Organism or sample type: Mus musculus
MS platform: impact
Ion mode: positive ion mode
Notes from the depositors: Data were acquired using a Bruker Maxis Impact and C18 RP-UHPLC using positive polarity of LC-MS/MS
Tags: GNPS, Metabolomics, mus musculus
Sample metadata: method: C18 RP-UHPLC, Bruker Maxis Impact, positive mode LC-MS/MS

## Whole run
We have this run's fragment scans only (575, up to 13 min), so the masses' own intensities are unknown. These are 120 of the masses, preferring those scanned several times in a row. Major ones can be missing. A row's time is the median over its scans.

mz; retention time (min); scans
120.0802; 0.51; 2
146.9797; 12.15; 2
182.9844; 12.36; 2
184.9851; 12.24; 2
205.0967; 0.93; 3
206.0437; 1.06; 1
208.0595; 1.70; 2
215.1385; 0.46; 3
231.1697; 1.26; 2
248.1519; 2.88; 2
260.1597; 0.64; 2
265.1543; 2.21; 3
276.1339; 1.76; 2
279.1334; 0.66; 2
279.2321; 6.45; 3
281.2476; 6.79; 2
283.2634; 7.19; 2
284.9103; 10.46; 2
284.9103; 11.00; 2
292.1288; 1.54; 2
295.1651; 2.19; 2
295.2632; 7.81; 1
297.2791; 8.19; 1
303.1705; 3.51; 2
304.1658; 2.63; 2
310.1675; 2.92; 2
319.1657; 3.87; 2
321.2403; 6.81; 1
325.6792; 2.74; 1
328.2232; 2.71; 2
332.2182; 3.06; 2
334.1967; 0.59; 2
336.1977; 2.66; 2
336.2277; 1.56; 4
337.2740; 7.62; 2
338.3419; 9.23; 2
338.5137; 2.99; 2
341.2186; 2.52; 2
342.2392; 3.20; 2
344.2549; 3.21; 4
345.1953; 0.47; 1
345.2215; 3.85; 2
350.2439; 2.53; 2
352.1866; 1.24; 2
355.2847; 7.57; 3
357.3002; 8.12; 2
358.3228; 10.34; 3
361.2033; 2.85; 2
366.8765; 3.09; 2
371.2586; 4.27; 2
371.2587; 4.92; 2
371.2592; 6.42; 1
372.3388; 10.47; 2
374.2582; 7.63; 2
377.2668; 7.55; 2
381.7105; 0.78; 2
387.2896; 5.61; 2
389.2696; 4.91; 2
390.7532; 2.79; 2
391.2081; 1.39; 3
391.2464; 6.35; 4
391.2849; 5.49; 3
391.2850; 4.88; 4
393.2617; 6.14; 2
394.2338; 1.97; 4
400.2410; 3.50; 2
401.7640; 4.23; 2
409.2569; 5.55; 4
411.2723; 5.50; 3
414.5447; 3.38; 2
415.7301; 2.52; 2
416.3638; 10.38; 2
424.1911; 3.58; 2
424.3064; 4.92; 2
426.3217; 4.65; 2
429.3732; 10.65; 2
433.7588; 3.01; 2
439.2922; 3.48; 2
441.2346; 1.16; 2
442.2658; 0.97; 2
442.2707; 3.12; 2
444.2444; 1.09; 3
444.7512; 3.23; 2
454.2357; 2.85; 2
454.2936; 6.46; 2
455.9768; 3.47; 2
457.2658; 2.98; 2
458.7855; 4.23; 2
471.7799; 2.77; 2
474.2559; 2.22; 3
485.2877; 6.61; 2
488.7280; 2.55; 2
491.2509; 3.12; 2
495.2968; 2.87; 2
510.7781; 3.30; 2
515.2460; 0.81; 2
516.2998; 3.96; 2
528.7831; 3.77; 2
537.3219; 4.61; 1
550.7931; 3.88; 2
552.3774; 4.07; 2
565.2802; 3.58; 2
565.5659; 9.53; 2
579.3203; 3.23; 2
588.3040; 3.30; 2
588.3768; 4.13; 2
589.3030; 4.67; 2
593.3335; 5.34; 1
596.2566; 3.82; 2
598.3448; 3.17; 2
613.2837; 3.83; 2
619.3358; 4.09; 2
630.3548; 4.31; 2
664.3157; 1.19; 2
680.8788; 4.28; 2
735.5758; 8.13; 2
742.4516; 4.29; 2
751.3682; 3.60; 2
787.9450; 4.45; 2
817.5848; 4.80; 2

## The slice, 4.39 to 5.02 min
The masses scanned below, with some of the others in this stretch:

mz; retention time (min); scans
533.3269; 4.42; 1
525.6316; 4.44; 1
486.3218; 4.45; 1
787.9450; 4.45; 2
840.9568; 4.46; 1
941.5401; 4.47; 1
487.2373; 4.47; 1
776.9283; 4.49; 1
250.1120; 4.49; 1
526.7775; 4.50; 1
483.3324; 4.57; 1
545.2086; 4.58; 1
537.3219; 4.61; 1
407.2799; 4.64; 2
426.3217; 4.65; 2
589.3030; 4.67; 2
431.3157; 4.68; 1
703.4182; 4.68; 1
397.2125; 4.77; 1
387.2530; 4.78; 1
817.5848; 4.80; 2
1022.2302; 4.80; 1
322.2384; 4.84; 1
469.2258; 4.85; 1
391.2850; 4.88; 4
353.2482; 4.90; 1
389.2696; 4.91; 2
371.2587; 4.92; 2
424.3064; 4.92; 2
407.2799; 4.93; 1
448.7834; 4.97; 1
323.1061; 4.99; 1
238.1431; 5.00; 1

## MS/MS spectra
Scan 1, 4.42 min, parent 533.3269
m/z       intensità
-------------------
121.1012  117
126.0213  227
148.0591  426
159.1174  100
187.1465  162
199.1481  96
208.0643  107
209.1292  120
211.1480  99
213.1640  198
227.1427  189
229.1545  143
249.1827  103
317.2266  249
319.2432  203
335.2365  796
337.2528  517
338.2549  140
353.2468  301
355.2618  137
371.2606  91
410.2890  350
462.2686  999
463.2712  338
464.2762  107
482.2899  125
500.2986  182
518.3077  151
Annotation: [M+NH4]+ of C26H45NO7S: Taurocholic acid, CC(CCC(=O)NCCS(=O)(=O)O)C1CCC2C3C(O)CC4CC(O)CCC4(C)C3CC(O)C12C, or an isomer much like it. Estimated probability 0.93. Likely class: Steroids and steroid derivatives.
Peak formulas, by exact mass:
- 121.1012 C9H13+
- 126.0213 C2H8NO3S+
- 148.0591 C5H10NO4+
- 199.1481 C15H19+
- 208.0643 C7H14NO4S+
- 211.1480 C16H19+
- 213.1640 C16H21+
- 227.1427 C16H19O+
- 229.1545 C11H21N2O3+
- 317.2266 C16H33N2O2S+
- 319.2432 C21H35S+
- 355.2618 C24H35O2+
- 371.2606 C21H39O3S+
- 410.2890 C23H40NO5+
- 462.2686 C26H40NO4S+
Possible structures for C26H45NO7S [M+NH4]+ (probability):
- 0.48 Taurocholic acid, CC(CCC(=O)NCCS(=O)(=O)O)C1CCC2C3C(O)CC4CC(O)CCC4(C)C3CC(O)C12C
- 0.19 CC(CCC(=O)NCCS(=O)(=O)O)C1CCC2C3(O)CCC4CC(O)CCC4(C)C3CC(O)C12C
- 0.05 CC(CCC(=O)NCCS(=O)(=O)O)C1CCC2C3CC(O)C4CC(O)CCC4(C)C3CC(O)C12C
- 0.04 CC1CC(O)CC2CC(O)C3C(CC(O)C4(C)C(C(C)CCC(=O)NCCS(=O)(=O)O)CCC34)C12
- 0.24 something else

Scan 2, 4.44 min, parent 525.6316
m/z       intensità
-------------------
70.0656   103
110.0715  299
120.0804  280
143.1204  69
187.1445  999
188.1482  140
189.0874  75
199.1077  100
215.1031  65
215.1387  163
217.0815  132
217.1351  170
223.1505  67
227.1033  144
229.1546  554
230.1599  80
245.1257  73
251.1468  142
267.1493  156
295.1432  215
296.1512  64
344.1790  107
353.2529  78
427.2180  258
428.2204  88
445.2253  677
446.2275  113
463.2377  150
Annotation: By mass alone: 70.0656 C4H8N+.

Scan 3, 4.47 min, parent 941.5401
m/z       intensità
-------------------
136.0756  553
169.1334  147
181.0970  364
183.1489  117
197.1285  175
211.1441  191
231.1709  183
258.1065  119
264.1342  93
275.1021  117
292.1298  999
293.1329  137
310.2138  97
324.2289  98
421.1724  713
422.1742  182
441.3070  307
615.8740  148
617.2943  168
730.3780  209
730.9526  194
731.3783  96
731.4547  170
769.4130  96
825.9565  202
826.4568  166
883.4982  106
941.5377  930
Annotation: By mass alone: 169.1334 C9H17N2O+, 136.0756 C8H10NO+. Often a marker: 136.0756 (tyrosine immonium); isomers are possible.

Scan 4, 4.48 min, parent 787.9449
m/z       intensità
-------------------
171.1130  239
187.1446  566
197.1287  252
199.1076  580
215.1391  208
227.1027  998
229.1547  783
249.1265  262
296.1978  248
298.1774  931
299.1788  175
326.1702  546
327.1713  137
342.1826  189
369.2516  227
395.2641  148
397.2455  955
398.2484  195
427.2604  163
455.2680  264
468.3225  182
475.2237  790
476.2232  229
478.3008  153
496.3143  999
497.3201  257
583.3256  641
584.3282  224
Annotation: Not annotated.

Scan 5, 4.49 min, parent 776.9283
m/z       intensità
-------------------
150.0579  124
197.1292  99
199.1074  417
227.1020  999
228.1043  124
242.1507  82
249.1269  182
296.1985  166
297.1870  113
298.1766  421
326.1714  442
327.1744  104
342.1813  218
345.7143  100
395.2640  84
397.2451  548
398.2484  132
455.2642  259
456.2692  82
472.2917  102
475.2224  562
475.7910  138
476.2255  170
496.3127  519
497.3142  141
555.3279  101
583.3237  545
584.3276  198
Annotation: No annotation.

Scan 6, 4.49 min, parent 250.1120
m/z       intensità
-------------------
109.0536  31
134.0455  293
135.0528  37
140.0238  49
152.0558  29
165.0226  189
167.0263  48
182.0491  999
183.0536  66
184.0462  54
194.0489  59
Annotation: C11H16N5S+; most likely C11H15N5S as [M+H]+. No structure assigned. Estimated probability 0.98. Likely class: Imidazopyrimidines.
Peak formulas, by exact mass:
- 134.0455 C5H4N5+
- 165.0226 C6H5N4S+ (loss of C5H11N)
- 182.0491 C6H8N5S+ (loss of C5H8)
- 194.0489 C7H8N5S+ (loss of C4H8)
Possible structures for C11H15N5S [M+H]+ (probability):
- 0.34 N-(3-methylbut-2-enyl)-2-methylsulfanyl-7H-purin-6-amine, CSc1nc(NCC=C(C)C)c2[nH]cnc2n1
- 0.66 something else

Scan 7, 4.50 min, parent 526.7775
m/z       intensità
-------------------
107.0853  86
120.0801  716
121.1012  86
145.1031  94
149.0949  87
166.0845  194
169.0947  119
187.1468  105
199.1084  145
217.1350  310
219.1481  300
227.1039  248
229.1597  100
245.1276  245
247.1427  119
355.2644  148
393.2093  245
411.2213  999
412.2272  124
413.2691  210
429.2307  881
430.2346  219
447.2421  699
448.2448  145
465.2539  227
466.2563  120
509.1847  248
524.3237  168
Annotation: By mass alone: 121.1012 C9H13+, 107.0853 C8H11+.

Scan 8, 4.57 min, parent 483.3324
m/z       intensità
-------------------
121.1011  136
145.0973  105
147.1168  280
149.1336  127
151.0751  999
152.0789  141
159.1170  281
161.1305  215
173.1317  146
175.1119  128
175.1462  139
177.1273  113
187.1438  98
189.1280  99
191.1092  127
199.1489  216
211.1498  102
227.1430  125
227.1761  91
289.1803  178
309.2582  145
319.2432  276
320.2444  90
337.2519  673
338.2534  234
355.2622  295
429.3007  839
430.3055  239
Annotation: Composition C27H47O7+; not identified further. Estimated probability 0.97. Likely class: Steroids and steroid derivatives.
Peak formulas, by exact mass:
- 121.1011 C9H13+
- 147.1168 C11H15+
- 151.0751 C9H11O2+
- 159.1170 C12H15+
- 173.1317 C13H17+
- 175.1119 C12H15O+
- 177.1273 C12H17O+
- 227.1430 C16H19O+
- 337.2519 C24H33O+
- 355.2622 C24H35O2+
- 429.3007 C27H41O4+ (loss of 3 H2O)
Possible structures for C27H46O7 [M+H]+ (probability):
- 0.12 CC(CCC(=O)OCC(O)CO)C1CCC2C3C(O)C(O)C4CC(O)CCC4(C)C3CCC12C (in silico)
- 0.07 CC(CCC(=O)OCC(O)CO)C1CCC2C3C(O)CC4CC(O)CCC4(C)C3CC(O)C12C (in silico)
- 0.81 something else

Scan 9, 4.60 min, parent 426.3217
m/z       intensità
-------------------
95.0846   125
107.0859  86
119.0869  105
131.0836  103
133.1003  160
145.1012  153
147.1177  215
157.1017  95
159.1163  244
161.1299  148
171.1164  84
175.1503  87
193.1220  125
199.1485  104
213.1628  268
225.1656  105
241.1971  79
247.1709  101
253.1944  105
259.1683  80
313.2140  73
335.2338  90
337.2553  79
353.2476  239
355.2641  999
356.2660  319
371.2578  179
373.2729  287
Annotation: [M+NH4]+ of C24H40O5: cholic acid, CC(CCC(=O)O)C1CCC2C3C(O)CC4CC(O)CCC4(C)C3CC(O)C12C, or an isomer much like it. Estimated probability 0.94. Likely class: Steroids and steroid derivatives.
Peak formulas, by exact mass:
- 95.0846 C7H11+
- 107.0859 C8H11+
- 133.1003 C10H13+
- 145.1012 C11H13+
- 157.1017 C12H13+
- 159.1163 C12H15+
- 171.1164 C13H15+
- 193.1220 C12H17O2+
- 199.1485 C15H19+
- 213.1628 C16H21+
- 313.2140 C21H29O2+
- 355.2641 C24H35O2+
- 373.2729 C24H37O3+ (loss of 2 H2O + NH3)
Possible structures for C24H40O5 [M+NH4]+ (probability):
- 0.43 cholic acid, CC(CCC(=O)O)C1CCC2C3C(O)CC4CC(O)CCC4(C)C3CC(O)C12C
- 0.10 Muricholic acid, CC(CCC(=O)O)C1CCC2C3C(O)C(O)C4CC(O)CCC4(C)C3CCC12C
- 0.07 CC(CCC(=O)O)C1C(O)CC2C3C(O)CC4CCCCC4(C)C3CC(O)C21C
- 0.05 CC(CCC(=O)O)C1CC(O)C2C3CCC4CC(O)CCC4(C)C3C(O)CC12C
- 0.04 1,3,12-Trihydroxycholan-24-oic acid, CC(CCC(=O)O)C1CCC2C3CCC4CC(O)CC(O)C4(C)C3CC(O)C12C
- 0.31 something else

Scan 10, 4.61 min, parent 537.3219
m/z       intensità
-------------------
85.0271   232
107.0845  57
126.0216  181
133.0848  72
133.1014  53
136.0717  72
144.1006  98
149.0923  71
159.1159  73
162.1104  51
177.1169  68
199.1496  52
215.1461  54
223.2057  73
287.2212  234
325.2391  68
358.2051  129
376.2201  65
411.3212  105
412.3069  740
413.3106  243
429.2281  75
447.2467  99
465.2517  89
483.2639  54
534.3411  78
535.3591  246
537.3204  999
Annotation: C25H49N2O8S+; most likely C25H48N2O8S as [M+H]+. No structure assigned. Estimated probability 0.87. Likely class: Fatty Acyls. This scan alone may not settle the call.
Peak formulas, by exact mass:
- 107.0845 C8H11+
- 126.0216 C2H8NO3S+
- 133.0848 C6H13O3+
- 133.1014 C10H13+
- 144.1006 C7H14NO2+
- 149.0923 C5H13N2O3+
- 159.1159 C12H15+
- 215.1461 C12H23OS+
- 223.2057 C15H27O+
- 287.2212 C16H31O4+
- 358.2051 C18H32NO4S+
- 411.3212 C23H43N2O4+
- 412.3069 C23H42NO5+
- 429.2281 C22H37O6S+
- 465.2517 C22H41O8S+ (loss of C3H8N2)
- 537.3204 precursor
Possible structures for C25H48N2O8S [M+H]+ (probability):
- 0.18 C[N+](C)(C)CC(CC(=O)[O-])OC(=O)CCCCCCCCCCCCCCC(=O)NCCS(=O)(=O)O (in silico)
- 0.82 something else

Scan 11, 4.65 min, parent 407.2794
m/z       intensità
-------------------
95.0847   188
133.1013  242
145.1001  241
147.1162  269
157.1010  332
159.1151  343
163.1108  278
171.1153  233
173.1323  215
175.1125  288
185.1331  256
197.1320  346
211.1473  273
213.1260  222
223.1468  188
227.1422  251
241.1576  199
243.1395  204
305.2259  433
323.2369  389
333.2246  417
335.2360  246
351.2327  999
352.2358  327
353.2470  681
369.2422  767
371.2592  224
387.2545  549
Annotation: Composition C24H39O5+; not identified further. Estimated probability 1.00. Likely class: Steroids and steroid derivatives.
Peak formulas, by exact mass:
- 95.0847 C7H11+
- 133.1013 C10H13+
- 145.1001 C11H13+
- 147.1162 C11H15+
- 157.1010 C12H13+
- 163.1108 C11H15O+
- 171.1153 C13H15+
- 173.1323 C13H17+
- 197.1320 C15H17+
- 211.1473 C16H19+
- 213.1260 C15H17O+
- 223.1468 C17H19+
- 305.2259 C23H29+
- 323.2369 C23H31O+
- 335.2360 C24H31O+
- 353.2470 C24H33O2+ (loss of 3 H2O)

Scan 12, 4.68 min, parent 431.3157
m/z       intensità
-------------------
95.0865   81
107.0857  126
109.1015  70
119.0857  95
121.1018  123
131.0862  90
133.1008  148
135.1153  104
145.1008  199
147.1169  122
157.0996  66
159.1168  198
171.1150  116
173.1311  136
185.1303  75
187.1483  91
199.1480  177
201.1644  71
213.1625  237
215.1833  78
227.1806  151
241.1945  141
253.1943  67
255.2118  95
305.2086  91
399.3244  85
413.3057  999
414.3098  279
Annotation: Level 2: C27H46O6 | [M+H-2H2O]+ | CC(CCCC(CO)C(=O)O)C1CCC2C3C(O)CC4CC(O)CCC4(C)C3CC(O)C12C.
Peak formulas, by exact mass:
- 107.0857 C8H11+
- 109.1015 C8H13+
- 119.0857 C9H11+
- 121.1018 C9H13+
- 133.1008 C10H13+
- 145.1008 C11H13+
- 147.1169 C11H15+
- 159.1168 C12H15+
- 173.1311 C13H17+
- 187.1483 C14H19+
- 199.1480 C15H19+
- 213.1625 C16H21+
- 241.1945 C18H25+
- 253.1943 C19H25+
- 305.2086 C19H29O3+
- 413.3057 C27H41O3+ (loss of H2O)

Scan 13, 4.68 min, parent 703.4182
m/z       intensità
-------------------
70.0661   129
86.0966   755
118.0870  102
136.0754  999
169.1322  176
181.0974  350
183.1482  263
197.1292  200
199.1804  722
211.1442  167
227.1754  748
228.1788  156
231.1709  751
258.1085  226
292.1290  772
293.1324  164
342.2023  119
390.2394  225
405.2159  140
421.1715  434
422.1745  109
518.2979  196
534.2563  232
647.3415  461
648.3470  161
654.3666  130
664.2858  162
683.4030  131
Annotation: By mass alone: 136.0754 C8H10NO+, 86.0966 C5H12N+. Often a marker: 136.0754 (tyrosine immonium), 86.0966 (leucine or isoleucine immonium); isomers are possible.

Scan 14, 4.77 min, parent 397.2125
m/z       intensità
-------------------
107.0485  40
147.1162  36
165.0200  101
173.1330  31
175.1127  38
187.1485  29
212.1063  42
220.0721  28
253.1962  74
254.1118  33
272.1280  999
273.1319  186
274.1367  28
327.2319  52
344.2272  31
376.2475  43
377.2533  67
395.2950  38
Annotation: C23H29N2O4+; most likely C23H28N2O4 as [M+H]+. No structure assigned. This scan alone may not settle the call. Estimated probability 0.73.
Peak formulas, by exact mass:
- 107.0485 C7H7O+
- 212.1063 C14H14NO+
- 272.1280 C16H18NO3+

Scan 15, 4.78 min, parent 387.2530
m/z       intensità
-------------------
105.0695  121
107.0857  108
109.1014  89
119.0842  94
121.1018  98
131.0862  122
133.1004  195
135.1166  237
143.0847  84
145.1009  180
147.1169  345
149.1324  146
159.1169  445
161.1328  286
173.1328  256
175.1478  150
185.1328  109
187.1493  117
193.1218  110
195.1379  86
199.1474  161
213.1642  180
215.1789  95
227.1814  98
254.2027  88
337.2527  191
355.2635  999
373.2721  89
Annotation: Composition C24H35O4+; not identified further. Estimated probability 0.99. Likely class: Steroids and steroid derivatives.
Peak formulas, by exact mass:
- 105.0695 C8H9+
- 107.0857 C8H11+
- 109.1014 C8H13+
- 119.0842 C9H11+
- 121.1018 C9H13+
- 133.1004 C10H13+
- 135.1166 C10H15+
- 143.0847 C11H11+
- 145.1009 C11H13+
- 147.1169 C11H15+
- 149.1324 C11H17+
- 159.1169 C12H15+
- 161.1328 C12H17+
- 173.1328 C13H17+
- 175.1478 C13H19+
- 185.1328 C14H17+
- 193.1218 C12H17O2+
- 195.1379 C12H19O2+
- 199.1474 C15H19+
- 213.1642 C16H21+
- 215.1789 C16H23+

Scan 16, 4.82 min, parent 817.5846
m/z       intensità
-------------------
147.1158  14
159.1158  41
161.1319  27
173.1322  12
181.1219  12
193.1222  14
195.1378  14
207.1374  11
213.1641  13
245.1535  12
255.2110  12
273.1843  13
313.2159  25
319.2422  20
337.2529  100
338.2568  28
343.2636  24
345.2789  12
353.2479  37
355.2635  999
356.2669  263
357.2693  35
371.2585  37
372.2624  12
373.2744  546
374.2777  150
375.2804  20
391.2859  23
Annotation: Composition C48H81O10+; not identified further. Estimated probability 1.00. Likely class: Steroids and steroid derivatives.
Peak formulas, by exact mass:
- 159.1158 C12H15+
- 337.2529 C24H33O+
- 355.2635 C24H35O2+
- 373.2744 C24H37O3+

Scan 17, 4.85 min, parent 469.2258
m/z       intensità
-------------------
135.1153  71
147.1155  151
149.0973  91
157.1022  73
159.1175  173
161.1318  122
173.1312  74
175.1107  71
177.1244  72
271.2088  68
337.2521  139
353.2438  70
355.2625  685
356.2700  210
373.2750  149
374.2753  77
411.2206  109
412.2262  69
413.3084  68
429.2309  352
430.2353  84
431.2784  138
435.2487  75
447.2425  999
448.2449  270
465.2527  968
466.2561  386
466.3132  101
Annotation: By mass alone: 173.1312 C13H17+, 161.1318 C12H17+, 147.1155 C11H15+.

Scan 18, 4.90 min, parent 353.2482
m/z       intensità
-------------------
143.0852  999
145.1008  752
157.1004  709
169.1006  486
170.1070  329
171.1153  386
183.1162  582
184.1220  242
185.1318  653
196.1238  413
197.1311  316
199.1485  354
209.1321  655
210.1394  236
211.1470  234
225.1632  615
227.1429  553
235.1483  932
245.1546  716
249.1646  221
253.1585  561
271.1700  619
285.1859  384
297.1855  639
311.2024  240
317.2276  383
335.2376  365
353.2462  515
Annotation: Composition C24H33O2+; not identified further. Estimated probability 1.00. Likely class: Steroids and steroid derivatives. May be an in-source fragment.
Peak formulas, by exact mass:
- 143.0852 C11H11+
- 145.1008 C11H13+
- 157.1004 C12H13+
- 169.1006 C13H13+
- 183.1162 C14H15+
- 185.1318 C14H17+
- 196.1238 C15H16+•
- 197.1311 C15H17+
- 199.1485 C15H19+
- 209.1321 C16H17+
- 210.1394 C16H18+•
- 211.1470 C16H19+
- 225.1632 C17H21+
- 227.1429 C16H19O+
- 235.1483 C18H19+
- 253.1585 C18H21O+
- 271.1700 C18H23O2+ (loss of C6H10)
- 297.1855 C20H25O2+ (loss of C4H8)
- 335.2376 C24H31O+ (loss of H2O)
- 353.2462 precursor

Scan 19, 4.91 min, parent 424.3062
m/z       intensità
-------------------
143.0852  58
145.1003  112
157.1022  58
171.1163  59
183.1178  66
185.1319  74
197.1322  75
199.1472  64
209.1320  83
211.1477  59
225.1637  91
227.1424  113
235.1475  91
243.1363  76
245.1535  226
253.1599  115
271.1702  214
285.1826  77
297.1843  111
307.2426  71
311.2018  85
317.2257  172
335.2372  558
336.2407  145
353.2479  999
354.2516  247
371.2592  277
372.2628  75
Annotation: Tentatively 7-Ketodeoxycholic acid, CC(CCC(=O)O)C1CCC2C3C(=O)CC4CC(O)CCC4(C)C3CC(O)C12C (C24H38O5, [M+NH4]+). Estimated probability 0.65. Likely class: Steroids and steroid derivatives.
Peak formulas, by exact mass:
- 143.0852 C11H11+
- 145.1003 C11H13+
- 171.1163 C13H15+
- 185.1319 C14H17+
- 197.1322 C15H17+
- 199.1472 C15H19+
- 209.1320 C16H17+
- 211.1477 C16H19+
- 225.1637 C17H21+
- 227.1424 C16H19O+
- 307.2426 C23H31+
- 335.2372 C24H31O+
- 353.2479 C24H33O2+
Possible structures for C24H38O5 [M+NH4]+ (probability):
- 0.65 7-Ketodeoxycholic acid, CC(CCC(=O)O)C1CCC2C3C(=O)CC4CC(O)CCC4(C)C3CC(O)C12C
- 0.35 something else

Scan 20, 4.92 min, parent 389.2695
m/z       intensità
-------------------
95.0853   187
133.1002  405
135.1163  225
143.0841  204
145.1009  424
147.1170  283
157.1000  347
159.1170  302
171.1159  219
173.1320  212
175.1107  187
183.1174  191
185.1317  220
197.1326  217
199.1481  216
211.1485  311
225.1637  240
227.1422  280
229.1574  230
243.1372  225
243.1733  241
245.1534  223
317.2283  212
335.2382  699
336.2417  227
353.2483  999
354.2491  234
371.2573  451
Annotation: Appears at about the same time as scan 19, and the two masses fit one molecule, C24H38O5, as [M+NH4]+ there and [M+H-H2O]+ here. That would make the ion C24H37O4+.
Peak formulas, by exact mass:
- 95.0853 C7H11+
- 133.1002 C10H13+
- 135.1163 C10H15+
- 145.1009 C11H13+
- 147.1170 C11H15+
- 157.1000 C12H13+
- 159.1170 C12H15+
- 171.1159 C13H15+
- 173.1320 C13H17+
- 175.1107 C12H15O+
- 183.1174 C14H15+
- 185.1317 C14H17+
- 197.1326 C15H17+
- 199.1481 C15H19+
- 211.1485 C16H19+
- 225.1637 C17H21+
- 227.1422 C16H19O+
- 229.1574 C16H21O+
- 243.1372 C16H19O2+
- 243.1733 C17H23O+
- 245.1534 C16H21O2+
- 353.2483 C24H33O2+ (loss of 2 H2O)
- 371.2573 C24H35O3+ (loss of H2O)

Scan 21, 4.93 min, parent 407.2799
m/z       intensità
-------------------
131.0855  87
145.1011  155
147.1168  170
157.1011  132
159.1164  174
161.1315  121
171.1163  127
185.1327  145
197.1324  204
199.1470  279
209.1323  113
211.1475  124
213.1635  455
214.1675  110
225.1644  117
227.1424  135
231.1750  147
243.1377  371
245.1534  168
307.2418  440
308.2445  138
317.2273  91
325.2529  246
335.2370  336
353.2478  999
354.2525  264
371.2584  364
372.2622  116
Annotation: Elutes with scan 19, and the two masses fit one molecule, C24H38O5, as [M+NH4]+ there and [M+H]+ here. Going by this scan only: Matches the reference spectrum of 3-alpha-7-beta-12-keto. Formula C24H38O5, ion [M+H]+, structure CC(CCC(=O)O)C1CCC2C3C(O)CC4CC(O)CCC4(C)C3CC(=O)C12C. (Lipids and lipid-like molecules / Steroids and steroid derivatives).
Peak formulas, by exact mass:
- 131.0855 C10H11+
- 145.1011 C11H13+
- 147.1168 C11H15+
- 157.1011 C12H13+
- 159.1164 C12H15+
- 161.1315 C12H17+
- 171.1163 C13H15+
- 185.1327 C14H17+
- 197.1324 C15H17+
- 199.1470 C15H19+
- 209.1323 C16H17+
- 211.1475 C16H19+
- 213.1635 C16H21+
- 245.1534 C16H21O2+
- 307.2418 C23H31+
- 317.2273 C24H29+
- 325.2529 C23H33O+
- 335.2370 C24H31O+
- 353.2478 C24H33O2+ (loss of 3 H2O)
- 371.2584 C24H35O3+ (loss of 2 H2O)

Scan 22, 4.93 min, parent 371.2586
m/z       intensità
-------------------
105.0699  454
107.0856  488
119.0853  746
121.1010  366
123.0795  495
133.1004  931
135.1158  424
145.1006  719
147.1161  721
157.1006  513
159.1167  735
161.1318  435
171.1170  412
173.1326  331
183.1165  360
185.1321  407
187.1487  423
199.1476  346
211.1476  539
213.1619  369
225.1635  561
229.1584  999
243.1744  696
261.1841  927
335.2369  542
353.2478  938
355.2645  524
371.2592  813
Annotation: Elutes with scan 21, and the two masses fit one molecule, C24H38O5, as [M+H]+ there and [M+H-2H2O]+ here. That would make the ion C24H35O3+.
Peak formulas, by exact mass:
- 105.0699 C8H9+
- 107.0856 C8H11+
- 119.0853 C9H11+
- 121.1010 C9H13+
- 123.0795 C8H11O+
- 133.1004 C10H13+
- 135.1158 C10H15+
- 145.1006 C11H13+
- 147.1161 C11H15+
- 157.1006 C12H13+
- 159.1167 C12H15+
- 161.1318 C12H17+
- 171.1170 C13H15+
- 173.1326 C13H17+
- 183.1165 C14H15+
- 185.1321 C14H17+
- 199.1476 C15H19+
- 211.1476 C16H19+
- 213.1619 C16H21+
- 225.1635 C17H21+
- 229.1584 C16H21O+
- 243.1744 C17H23O+
- 261.1841 C17H25O2+
- 335.2369 C24H31O+ (loss of 2 H2O)
- 353.2478 C24H33O2+ (loss of H2O)
- 371.2592 precursor

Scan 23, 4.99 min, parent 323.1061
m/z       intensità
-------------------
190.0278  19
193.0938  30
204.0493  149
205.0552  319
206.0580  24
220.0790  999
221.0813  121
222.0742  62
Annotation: C15H19N2O4S+; most likely C15H18N2O4S as [M+H]+. No structure assigned. Estimated probability 0.74. Likely class: Carboxylic acids and derivatives.
Peak formulas, by exact mass:
- 205.0552 C11H11NOS+•
- 220.0790 C12H14NOS+
- 222.0742 C11H12NO4+

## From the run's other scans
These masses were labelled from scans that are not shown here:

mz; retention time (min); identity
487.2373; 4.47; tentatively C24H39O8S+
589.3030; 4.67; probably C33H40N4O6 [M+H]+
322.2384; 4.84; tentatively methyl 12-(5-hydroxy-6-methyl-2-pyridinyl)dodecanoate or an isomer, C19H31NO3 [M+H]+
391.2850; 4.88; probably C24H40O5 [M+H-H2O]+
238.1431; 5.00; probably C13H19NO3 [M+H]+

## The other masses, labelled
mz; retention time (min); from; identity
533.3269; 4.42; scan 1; Taurocholic acid or an isomer, C26H45NO7S [M+NH4]+
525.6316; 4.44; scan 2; no label
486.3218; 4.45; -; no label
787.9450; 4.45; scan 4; no label
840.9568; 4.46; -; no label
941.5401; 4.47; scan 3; no label
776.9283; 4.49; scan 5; no label
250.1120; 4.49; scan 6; probably C11H15N5S [M+H]+
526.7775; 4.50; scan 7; no label
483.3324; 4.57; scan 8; C27H47O7+
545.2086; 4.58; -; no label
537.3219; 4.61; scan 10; probably C25H48N2O8S [M+H]+
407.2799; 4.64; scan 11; C24H39O5+
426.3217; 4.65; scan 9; cholic acid or an isomer, C24H40O5 [M+NH4]+
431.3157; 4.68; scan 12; putatively CC(CCCC(CO)C(=O)O)C1CCC2C3C(O)CC4CC(O)CCC4(C)C3CC(O)C12C, C27H46O6 [M+H-2H2O]+
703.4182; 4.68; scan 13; no label
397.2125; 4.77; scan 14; probably C23H28N2O4 [M+H]+
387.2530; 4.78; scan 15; C24H35O4+
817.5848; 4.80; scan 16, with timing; probably [2M+H]+ of the molecule that gives 391.2850 (C24H40O5)
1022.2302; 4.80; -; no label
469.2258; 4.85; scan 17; no label
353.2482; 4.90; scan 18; C24H33O2+
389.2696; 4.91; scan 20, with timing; probably [M+H-H2O]+ of the molecule that gives 407.2799 (putatively 3-alpha-7-beta-12-keto)
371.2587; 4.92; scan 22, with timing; probably [M+H-2H2O]+ of the molecule that gives 407.2799 (putatively 3-alpha-7-beta-12-keto)
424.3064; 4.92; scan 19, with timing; tentatively 7-Ketodeoxycholic acid, C24H38O5 [M+NH4]+, though it may just be [M+NH4]+ of the molecule that gives 407.2799 (putatively 3-alpha-7-beta-12-keto)
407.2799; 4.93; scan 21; putatively 3-alpha-7-beta-12-keto, C24H38O5 [M+H]+
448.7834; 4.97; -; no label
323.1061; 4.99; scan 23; probably C15H18N2O4S [M+H]+

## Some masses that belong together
- At 4.88 min, 2 masses probably come from one molecule, C24H40O5: 391.2850 [M+H-H2O]+ and 817.5848 [2M+H]+.
- At 4.93 min, 3 masses probably come from one molecule, putatively 3-alpha-7-beta-12-keto (C24H38O5): 407.2799 [M+H]+, 389.2696 [M+H-H2O]+ and 371.2587 [M+H-2H2O]+.